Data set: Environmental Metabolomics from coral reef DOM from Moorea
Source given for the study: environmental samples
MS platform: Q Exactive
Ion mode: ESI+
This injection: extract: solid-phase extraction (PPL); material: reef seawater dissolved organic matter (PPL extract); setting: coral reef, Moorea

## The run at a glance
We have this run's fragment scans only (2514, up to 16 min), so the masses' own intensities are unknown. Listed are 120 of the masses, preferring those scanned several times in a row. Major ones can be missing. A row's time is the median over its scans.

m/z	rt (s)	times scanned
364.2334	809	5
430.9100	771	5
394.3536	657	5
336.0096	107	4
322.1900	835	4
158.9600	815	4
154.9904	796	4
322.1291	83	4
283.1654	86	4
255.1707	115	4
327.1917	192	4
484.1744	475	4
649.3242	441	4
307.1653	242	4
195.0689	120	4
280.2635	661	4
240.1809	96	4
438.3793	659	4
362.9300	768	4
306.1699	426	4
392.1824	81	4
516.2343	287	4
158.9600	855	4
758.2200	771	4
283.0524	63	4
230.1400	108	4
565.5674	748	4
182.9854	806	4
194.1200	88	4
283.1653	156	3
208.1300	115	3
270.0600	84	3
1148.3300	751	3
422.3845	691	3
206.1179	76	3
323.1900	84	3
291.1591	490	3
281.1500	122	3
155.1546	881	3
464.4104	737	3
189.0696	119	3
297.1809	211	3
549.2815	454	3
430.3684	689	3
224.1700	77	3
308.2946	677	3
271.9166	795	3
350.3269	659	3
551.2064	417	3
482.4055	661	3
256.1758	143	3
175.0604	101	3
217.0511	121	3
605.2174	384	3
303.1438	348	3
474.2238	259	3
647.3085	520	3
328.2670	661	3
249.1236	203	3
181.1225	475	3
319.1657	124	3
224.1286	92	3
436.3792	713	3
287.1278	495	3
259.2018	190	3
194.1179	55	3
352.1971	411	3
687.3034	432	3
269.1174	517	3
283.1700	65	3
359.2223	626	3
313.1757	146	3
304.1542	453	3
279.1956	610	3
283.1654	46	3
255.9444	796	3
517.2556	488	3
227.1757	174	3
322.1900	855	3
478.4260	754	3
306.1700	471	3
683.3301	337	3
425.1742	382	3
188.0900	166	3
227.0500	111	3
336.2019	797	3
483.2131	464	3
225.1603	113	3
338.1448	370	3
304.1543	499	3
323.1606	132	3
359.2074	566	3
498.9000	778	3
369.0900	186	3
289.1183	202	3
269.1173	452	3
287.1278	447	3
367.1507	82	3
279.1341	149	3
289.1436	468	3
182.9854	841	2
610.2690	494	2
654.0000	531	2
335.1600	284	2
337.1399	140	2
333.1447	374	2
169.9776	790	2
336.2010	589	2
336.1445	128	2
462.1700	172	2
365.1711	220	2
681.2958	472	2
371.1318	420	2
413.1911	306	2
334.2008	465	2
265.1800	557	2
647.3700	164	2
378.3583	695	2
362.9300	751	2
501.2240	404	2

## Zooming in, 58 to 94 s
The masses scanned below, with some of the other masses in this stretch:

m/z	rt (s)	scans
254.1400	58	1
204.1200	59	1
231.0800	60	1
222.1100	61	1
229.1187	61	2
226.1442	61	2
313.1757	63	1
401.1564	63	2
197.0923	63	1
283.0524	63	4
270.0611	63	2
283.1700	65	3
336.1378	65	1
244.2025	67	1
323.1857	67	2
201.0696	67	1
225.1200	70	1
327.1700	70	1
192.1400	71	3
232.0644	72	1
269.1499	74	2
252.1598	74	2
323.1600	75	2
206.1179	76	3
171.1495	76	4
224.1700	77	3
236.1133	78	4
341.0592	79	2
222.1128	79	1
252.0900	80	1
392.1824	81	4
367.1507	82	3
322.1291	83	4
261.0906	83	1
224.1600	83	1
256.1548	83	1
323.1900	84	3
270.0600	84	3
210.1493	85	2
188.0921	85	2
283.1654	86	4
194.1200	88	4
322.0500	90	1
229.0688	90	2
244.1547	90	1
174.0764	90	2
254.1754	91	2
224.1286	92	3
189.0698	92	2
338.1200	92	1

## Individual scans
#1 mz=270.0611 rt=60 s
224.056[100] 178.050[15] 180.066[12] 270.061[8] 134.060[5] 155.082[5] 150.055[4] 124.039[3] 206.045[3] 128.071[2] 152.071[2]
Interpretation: C11H12NO7+; most likely C11H11NO7 as [M+H]+. No structure assigned. Confidence 0.95.
Assigned peaks:
270.061: C11H12NO7+ (precursor)
224.056: C10H10NO5+ (CH2O2 lost)
180.066: C9H10NO3+ (C2H2O4 lost)
178.050: C9H8NO3+ (C2H4O4 lost)
134.060: C8H8NO+

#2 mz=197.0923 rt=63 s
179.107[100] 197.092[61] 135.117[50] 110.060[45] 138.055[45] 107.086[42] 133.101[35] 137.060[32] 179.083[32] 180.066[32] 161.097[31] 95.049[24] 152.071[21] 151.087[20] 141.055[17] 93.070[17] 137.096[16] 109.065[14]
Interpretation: Ion formula probably C9H13N2O3+. Confidence 0.86.
Assigned peaks:
197.092: C9H13N2O3+ (precursor)
180.066: C9H10NO3+ (NH3 lost)
152.071: C8H10NO2+ (CH3NO lost)
151.087: C8H11N2O+ (CH2O2 lost)
141.055: C7H9O3+ (C2H4N2 lost)
138.055: C7H8NO2+ (C2H5NO lost)
137.060: C8H9O2+ (CH4N2O lost)
110.060: C6H8NO+ (C3H5NO2 lost)
109.065: C7H9O+ (C2H4N2O2 lost)
107.086: C8H11+ (CH2N2O3 lost)
95.049: C6H7O+
93.070: C7H9+

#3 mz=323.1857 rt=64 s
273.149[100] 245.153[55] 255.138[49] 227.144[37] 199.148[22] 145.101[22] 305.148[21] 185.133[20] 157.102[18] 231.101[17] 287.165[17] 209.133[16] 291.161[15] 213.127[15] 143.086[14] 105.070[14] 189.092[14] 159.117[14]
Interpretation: C18H27O5+; most likely C18H26O5 as [M+H]+. No structure assigned. Confidence 0.89.
Assigned peaks:
287.165: C18H23O3+ (2 H2O lost)
273.149: C17H21O3+
255.138: C17H19O2+
245.153: C16H21O2+ (C2H6O3 lost)
227.144: C16H19O+
213.127: C15H17O+
209.133: C16H17+
199.148: C15H19+
189.092: C12H13O2+
185.133: C14H17+
159.117: C12H15+
157.102: C12H13+
145.101: C11H13+
143.086: C11H11+
105.070: C8H9+

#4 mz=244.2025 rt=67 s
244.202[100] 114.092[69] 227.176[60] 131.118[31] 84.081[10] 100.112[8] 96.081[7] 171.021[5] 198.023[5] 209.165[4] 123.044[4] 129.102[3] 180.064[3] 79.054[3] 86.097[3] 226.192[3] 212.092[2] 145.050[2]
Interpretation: Ion formula C12H26N3O2+; adduct and structure open. Confidence 1.00.
Assigned peaks:
244.202: C12H26N3O2+ (precursor)
227.176: C12H23N2O2+ (NH3 lost)
209.165: C12H21N2O+ (H2O + NH3 lost)
131.118: C6H15N2O+
129.102: C6H13N2O+
123.044: C7H7O2+
114.092: C6H12NO+
100.112: C6H14N+
96.081: C6H10N+
84.081: C5H10N+

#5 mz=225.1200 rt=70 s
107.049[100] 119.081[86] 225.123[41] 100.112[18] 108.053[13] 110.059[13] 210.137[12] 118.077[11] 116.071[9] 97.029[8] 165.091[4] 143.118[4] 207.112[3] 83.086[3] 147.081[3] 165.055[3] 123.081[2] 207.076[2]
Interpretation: Low-mass fragments fit 116.071 C5H10NO2+, 100.112 C6H14N+.

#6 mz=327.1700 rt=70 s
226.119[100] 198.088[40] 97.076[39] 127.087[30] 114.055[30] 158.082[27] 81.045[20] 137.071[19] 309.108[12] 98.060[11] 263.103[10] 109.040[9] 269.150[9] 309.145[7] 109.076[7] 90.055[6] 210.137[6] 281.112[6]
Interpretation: Low-mass fragments fit 158.082 C7H12NO3+, 137.071 C7H9N2O+, 127.087 C6H11N2O+, 114.055 C5H8NO2+, 109.076 C6H9N2+, 109.040 C5H5N2O+, 98.060 C5H8NO+, 97.076 C5H9N2+, 90.055 C3H8NO2+, 81.045 C4H5N2+.

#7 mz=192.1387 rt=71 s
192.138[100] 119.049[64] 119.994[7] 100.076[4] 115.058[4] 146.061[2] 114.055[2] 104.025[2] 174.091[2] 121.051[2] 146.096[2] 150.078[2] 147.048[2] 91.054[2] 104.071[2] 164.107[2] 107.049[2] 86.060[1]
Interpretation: Ion formula C12H18NO+; adduct and structure open. Confidence 0.98. Class: Benzene and substituted derivatives. This scan alone may not settle the call.
Assigned peaks:
192.138: C12H18NO+ (precursor)
119.049: C8H7O+ (C4H11N lost)
100.076: C5H10NO+ (C7H8 lost)

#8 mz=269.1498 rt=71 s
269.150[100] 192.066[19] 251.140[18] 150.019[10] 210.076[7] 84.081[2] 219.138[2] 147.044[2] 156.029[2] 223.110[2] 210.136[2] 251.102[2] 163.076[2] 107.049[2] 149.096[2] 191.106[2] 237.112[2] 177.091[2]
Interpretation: Ion formula probably C13H21N2O4+. Another ion of the same compound would help confirm this. Confidence 0.57.
Assigned peaks:
269.150: C13H21N2O4+ (precursor)
251.140: C13H19N2O3+ (H2O lost)
210.136: C11H18N2O2+•
210.076: C10H12NO4+ (C3H9N lost)
192.066: C10H10NO3+
191.106: C12H15O2+ (CH6N2O2 lost)
177.091: C11H13O2+ (C2H8N2O2 lost)
163.076: C10H11O2+
156.029: C6H6NO4+
149.096: C10H13O+
147.044: C9H7O2+
107.049: C7H7O+
84.081: C5H10N+

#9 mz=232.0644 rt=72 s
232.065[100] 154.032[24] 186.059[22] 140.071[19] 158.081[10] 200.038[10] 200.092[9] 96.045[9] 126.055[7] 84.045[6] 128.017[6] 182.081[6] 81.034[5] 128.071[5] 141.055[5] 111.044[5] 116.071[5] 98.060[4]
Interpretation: Ion formula probably C9H14NO4S+. Confidence 0.51.
Assigned peaks:
232.065: C9H14NO4S+ (precursor)
200.092: C9H14NO4+ (S lost)
200.038: C8H10NO3S+ (CH4O lost)
186.059: C8H12NO2S+ (CH2O2 lost)
182.081: C9H12NO3+ (H2OS lost)
158.081: C7H12NO3+ (C2H2OS lost)
154.032: C7H8NOS+ (C2H6O3 lost)
141.055: C7H9O3+ (C2H5NOS lost)
140.071: C7H10NO2+ (C2H4O2S lost)
128.071: C6H10NO2+
128.017: C5H6NOS+
126.055: C6H8NO2+
116.071: C5H10NO2+
111.044: C6H7O2+
98.060: C5H8NO+
96.045: C5H6NO+
84.045: C4H6NO+
81.034: C5H5O+

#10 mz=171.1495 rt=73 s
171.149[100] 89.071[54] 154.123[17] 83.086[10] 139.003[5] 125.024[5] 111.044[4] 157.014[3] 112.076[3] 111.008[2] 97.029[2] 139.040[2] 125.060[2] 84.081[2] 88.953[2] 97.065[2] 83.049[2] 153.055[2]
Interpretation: C9H19N2O+; most likely C9H18N2O as [M+H]+. No structure assigned. Confidence 0.93.
Candidates for C9H18N2O [M+H]+, with the chance of each:
2-amino-N-cyclohexylpropanamide, CC(N)C(=O)NC1CCCCC1 0.04
3-amino-N-cyclohexylpropanamide, NCCC(=O)NC1CCCCC1 0.04
3-(cyclohexylamino)propanamide, NC(=O)CCNC1CCCCC1 0.04
none of these 0.88
Assigned peaks:
171.149: C9H19N2O+ (precursor)
154.123: C9H16NO+ (NH3 lost)
112.076: C6H10NO+ (C3H9N lost)
89.071: C3H9N2O+ (C6H10 lost)
83.086: C6H11+ (C3H8N2O lost)

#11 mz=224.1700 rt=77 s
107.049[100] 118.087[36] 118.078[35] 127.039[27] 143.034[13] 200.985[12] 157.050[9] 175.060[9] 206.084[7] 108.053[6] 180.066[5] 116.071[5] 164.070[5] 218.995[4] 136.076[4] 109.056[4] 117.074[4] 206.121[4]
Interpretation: No confident match or formula.

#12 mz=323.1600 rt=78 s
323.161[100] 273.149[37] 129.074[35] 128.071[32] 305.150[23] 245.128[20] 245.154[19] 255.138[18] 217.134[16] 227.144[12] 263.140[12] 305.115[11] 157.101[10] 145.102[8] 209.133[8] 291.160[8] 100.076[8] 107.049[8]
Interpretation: Reads as calcium adduct ion (CaC16H29NOS+). Confidence 0.56.

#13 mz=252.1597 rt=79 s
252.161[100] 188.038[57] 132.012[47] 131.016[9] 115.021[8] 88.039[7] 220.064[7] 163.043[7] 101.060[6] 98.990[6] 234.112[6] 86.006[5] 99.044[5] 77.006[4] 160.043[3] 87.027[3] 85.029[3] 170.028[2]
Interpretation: Ion formula probably C14H22NO3+. This scan alone may not settle the call.

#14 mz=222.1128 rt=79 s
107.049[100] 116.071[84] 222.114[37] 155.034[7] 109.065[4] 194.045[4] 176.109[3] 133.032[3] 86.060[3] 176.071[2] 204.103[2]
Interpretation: C12H16NO3+; most likely C12H15NO3 as [M+H]+. No structure assigned. Confidence 0.98. Class: Carboxylic acids and derivatives.
Assigned peaks:
222.114: C12H16NO3+ (precursor)
116.071: C5H10NO2+
107.049: C7H7O+

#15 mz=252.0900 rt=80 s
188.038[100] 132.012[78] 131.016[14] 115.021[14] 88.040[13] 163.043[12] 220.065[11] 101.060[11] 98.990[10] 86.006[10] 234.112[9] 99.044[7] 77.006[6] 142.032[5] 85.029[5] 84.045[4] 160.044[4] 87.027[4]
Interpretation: C9H18NO5S+; most likely C9H17NO5S as [M+H]+. No structure assigned. Confidence 0.98. Class: Carboxylic acids and derivatives.
Assigned peaks:
220.065: C8H14NO4S+ (CH4O lost)
188.038: C7H10NO3S+
163.043: C6H11O3S+ (C3H7NO2 lost)
160.044: C6H10NO2S+ (C3H8O3 lost)
142.032: C6H8NOS+
132.012: C4H6NO2S+
131.016: C5H7O2S+
115.021: C5H7OS+
101.060: C5H9O2+
99.044: C5H7O2+
98.990: C4H3OS+
88.040: C3H6NO2+
86.006: C3H4NS+
85.029: C4H5O2+
84.045: C4H6NO+
77.006: C2H5OS+

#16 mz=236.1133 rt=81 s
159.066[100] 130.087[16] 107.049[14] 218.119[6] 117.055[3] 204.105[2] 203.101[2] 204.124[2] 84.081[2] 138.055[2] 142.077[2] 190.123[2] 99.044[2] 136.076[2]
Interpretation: [M+NH4]+ of C9H14O6, probably triacetin, CC(=O)OCC(COC(C)=O)OC(C)=O. Confidence 0.86.
Candidates for C9H14O6 [M+NH4]+, with the chance of each:
triacetin, CC(=O)OCC(COC(C)=O)OC(C)=O 0.86
1,1-diacetyloxypropan-2-yl acetate, CC(=O)OC(C)C(OC(C)=O)OC(C)=O 0.04
none of these 0.10
Assigned peaks:
159.066: C7H11O4+ (C2H7NO2 lost)
107.049: C7H7O+

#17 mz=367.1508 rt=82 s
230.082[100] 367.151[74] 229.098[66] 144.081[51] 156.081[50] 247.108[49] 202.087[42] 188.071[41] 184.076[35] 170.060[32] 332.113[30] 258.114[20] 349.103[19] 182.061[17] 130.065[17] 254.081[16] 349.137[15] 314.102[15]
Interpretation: Ranked ion formulas (unconfirmed): C17H23N2O7+, score 0.78. Top candidate: [M+H]+ of C17H22N2O7. If C17H23N2O7+: fragment formulas: 332.113 C17H18NO6+, 314.102 C17H16NO5+, 258.114 C15H16NO3+, 254.081 C15H12NO3+, 247.108 C13H15N2O3+, 230.082 C13H12NO3+, 229.098 C13H13N2O2+, 202.087 C12H12NO2+, 188.071 C11H10NO2+, 184.076 C12H10NO+, 182.061 C12H8NO+, 170.060 C11H8NO+, 156.081 C11H10N+, 144.081 C10H10N+, 130.065 C9H8N+. Losses from the precursor: H2O + NH3 to 332.113.

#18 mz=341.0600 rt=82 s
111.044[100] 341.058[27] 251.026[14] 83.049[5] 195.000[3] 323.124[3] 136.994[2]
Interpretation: Low-mass fragments fit 111.044 C6H7O2+, 83.049 C5H7O+.

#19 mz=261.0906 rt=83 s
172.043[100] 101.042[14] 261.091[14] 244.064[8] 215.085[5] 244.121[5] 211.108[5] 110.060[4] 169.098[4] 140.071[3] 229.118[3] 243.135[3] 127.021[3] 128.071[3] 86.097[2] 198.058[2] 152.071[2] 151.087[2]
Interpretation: C10H17N2O4S+; most likely C10H16N2O4S as [M+H]+. No structure assigned. Confidence 0.90. Class: Carboxylic acids and derivatives.
Assigned peaks:
261.091: C10H17N2O4S+ (precursor)
244.064: C10H14NO4S+ (NH3 lost)
215.085: C9H15N2O2S+ (CH2O2 lost)
211.108: C10H15N2O3+ (H2OS lost)
172.043: C7H10NO2S+ (C3H7NO2 lost)
169.098: C8H13N2O2+ (C2H4O2S lost)
110.060: C6H8NO+
101.042: C5H9S+

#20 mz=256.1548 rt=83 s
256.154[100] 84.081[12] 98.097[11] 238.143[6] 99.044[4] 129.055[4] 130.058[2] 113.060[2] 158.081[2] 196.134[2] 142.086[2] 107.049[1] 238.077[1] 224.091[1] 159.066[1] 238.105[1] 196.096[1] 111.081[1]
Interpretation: Ion formula probably C13H22NO4+. Confidence 0.87.
Assigned peaks:
256.154: C13H22NO4+ (precursor)
196.134: C11H18NO2+ (C2H4O2 lost)
159.066: C7H11O4+ (C6H11N lost)
158.081: C7H12NO3+ (C6H10O lost)
142.086: C7H12NO2+
129.055: C6H9O3+
113.060: C6H9O2+
111.081: C7H11O+
107.049: C7H7O+
99.044: C5H7O2+
98.097: C6H12N+
84.081: C5H10N+

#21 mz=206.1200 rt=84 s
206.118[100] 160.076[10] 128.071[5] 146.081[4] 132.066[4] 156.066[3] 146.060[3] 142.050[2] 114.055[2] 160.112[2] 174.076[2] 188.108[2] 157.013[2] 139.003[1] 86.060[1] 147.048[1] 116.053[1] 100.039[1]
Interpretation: C12H16NO2+; most likely C12H15NO2 as [M+H]+. No structure assigned. Confidence 0.75.
Assigned peaks:
206.118: C12H16NO2+ (precursor)
188.108: C12H14NO+ (H2O lost)
160.112: C11H14N+ (CH2O2 lost)
160.076: C10H10NO+ (C2H6O lost)
146.060: C9H8NO+ (C3H8O lost)
128.071: C6H10NO2+ (C6H6 lost)
114.055: C5H8NO2+ (C7H8 lost)
100.039: C4H6NO2+
86.060: C4H8NO+

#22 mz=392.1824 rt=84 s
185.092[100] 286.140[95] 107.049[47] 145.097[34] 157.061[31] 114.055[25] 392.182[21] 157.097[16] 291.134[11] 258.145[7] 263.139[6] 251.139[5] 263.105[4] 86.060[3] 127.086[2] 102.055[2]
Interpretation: Ranked ion formulas (unconfirmed): C19H26N3O6+, score 0.81. Top candidate: [M+H]+ of C19H25N3O6. If C19H26N3O6+: assigned ions: 291.134 C15H19N2O4+, 286.140 C12H20N3O5+, 263.139 C14H19N2O3+, 258.145 C11H20N3O4+, 251.139 C13H19N2O3+, 185.092 C8H13N2O3+, 157.097 C7H13N2O2+, 157.061 C6H9N2O3+, 145.097 C6H13N2O2+, 114.055 C5H8NO2+, 107.049 C7H7O+.

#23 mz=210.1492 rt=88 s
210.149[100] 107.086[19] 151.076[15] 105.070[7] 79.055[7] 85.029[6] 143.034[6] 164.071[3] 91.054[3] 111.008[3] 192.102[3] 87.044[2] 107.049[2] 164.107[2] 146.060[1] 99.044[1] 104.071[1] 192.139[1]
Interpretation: Ion formula C12H20NO2+; adduct and structure open. Confidence 0.98.
Assigned peaks:
210.149: C12H20NO2+ (precursor)
192.139: C12H18NO+ (H2O lost)
164.107: C10H14NO+ (C2H6O lost)
151.076: C9H11O2+ (C3H9N lost)
107.086: C8H11+
107.049: C7H7O+
105.070: C8H9+
104.071: C4H10NO2+
99.044: C5H7O2+
91.054: C7H7+
87.044: C4H7O2+
85.029: C4H5O2+
79.055: C6H7+

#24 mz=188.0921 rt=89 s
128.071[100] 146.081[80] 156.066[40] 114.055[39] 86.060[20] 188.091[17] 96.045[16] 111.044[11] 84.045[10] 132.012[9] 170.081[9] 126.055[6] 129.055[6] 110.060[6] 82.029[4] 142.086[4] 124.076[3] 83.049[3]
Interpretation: Ion formula C8H14NO4+; adduct and structure open. Confidence 1.00. Class: Organooxygen compounds.
Assigned peaks:
188.091: C8H14NO4+ (precursor)
170.081: C8H12NO3+ (H2O lost)
156.066: C7H10NO3+ (CH4O lost)
146.081: C6H12NO3+ (C2H2O lost)
142.086: C7H12NO2+ (CH2O2 lost)
129.055: C6H9O3+ (C2H5NO lost)
128.071: C6H10NO2+ (C2H4O2 lost)
126.055: C6H8NO2+ (C2H6O2 lost)
114.055: C5H8NO2+ (C3H6O2 lost)
111.044: C6H7O2+ (C2H7NO2 lost)
110.060: C6H8NO+ (C2H6O3 lost)
96.045: C5H6NO+ (C3H8O3 lost)
86.060: C4H8NO+
84.045: C4H6NO+
82.029: C4H4NO+

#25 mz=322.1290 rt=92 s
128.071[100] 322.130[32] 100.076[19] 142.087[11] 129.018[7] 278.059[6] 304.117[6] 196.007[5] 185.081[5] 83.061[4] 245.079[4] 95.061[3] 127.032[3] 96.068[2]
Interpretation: Ion formula probably C16H20NO6+. Confidence 0.55.
Assigned peaks:
322.130: C16H20NO6+ (precursor)
304.117: C16H18NO5+ (H2O lost)
185.081: C9H13O4+
142.087: C7H12NO2+
129.018: C5H5O4+
128.071: C6H10NO2+
100.076: C5H10NO+

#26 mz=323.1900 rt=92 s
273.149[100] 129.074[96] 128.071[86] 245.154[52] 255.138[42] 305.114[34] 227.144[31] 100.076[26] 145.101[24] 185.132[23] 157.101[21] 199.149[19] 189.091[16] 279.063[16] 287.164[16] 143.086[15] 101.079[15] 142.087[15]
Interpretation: Low-mass fragments fit 157.101 C12H13+, 145.101 C11H13+, 143.086 C11H11+, 100.076 C5H10NO+.

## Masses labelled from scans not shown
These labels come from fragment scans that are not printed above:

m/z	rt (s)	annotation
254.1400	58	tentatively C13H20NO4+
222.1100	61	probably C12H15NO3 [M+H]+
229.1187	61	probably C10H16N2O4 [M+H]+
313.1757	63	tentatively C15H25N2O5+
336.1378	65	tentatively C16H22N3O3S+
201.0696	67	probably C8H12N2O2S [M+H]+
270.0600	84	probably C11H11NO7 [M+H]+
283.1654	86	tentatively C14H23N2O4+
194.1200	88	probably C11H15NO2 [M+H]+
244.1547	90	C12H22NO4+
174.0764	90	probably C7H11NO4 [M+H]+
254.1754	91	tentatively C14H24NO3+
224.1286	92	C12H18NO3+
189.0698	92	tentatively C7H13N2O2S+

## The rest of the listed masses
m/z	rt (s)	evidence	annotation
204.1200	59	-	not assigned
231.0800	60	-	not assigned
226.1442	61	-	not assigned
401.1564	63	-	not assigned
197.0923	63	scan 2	tentatively C9H13N2O3+
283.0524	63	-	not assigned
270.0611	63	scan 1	probably C11H11NO7 [M+H]+
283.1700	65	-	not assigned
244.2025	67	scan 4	C12H26N3O2+
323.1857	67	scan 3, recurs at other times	probably C18H26O5 [M+H]+ (perhaps background, or a peak's tail)
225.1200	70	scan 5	not assigned
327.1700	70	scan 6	not assigned
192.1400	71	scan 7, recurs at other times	probably C12H18NO+ (perhaps background, or a peak's tail)
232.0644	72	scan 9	tentatively C9H14NO4S+
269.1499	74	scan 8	tentatively C13H21N2O4+
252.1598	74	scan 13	tentatively C14H22NO3+
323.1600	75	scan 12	probably a calcium adduct ion
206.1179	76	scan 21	probably C12H15NO2 [M+H]+
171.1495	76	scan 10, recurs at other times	probably C9H18N2O [M+H]+ (perhaps background, or a peak's tail)
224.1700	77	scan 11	not assigned
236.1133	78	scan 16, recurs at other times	likely triacetin, C9H14O6 [M+NH4]+ (perhaps background, or a peak's tail)
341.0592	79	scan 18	not assigned
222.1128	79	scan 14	probably C12H15NO3 [M+H]+
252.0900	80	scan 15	probably C9H17NO5S [M+H]+
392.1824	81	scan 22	not assigned
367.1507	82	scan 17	not assigned
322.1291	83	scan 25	tentatively C16H20NO6+
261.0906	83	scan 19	probably C10H16N2O4S [M+H]+
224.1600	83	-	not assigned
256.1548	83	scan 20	tentatively C13H22NO4+
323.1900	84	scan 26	not assigned
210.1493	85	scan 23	C12H20NO2+
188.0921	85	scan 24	C8H14NO4+
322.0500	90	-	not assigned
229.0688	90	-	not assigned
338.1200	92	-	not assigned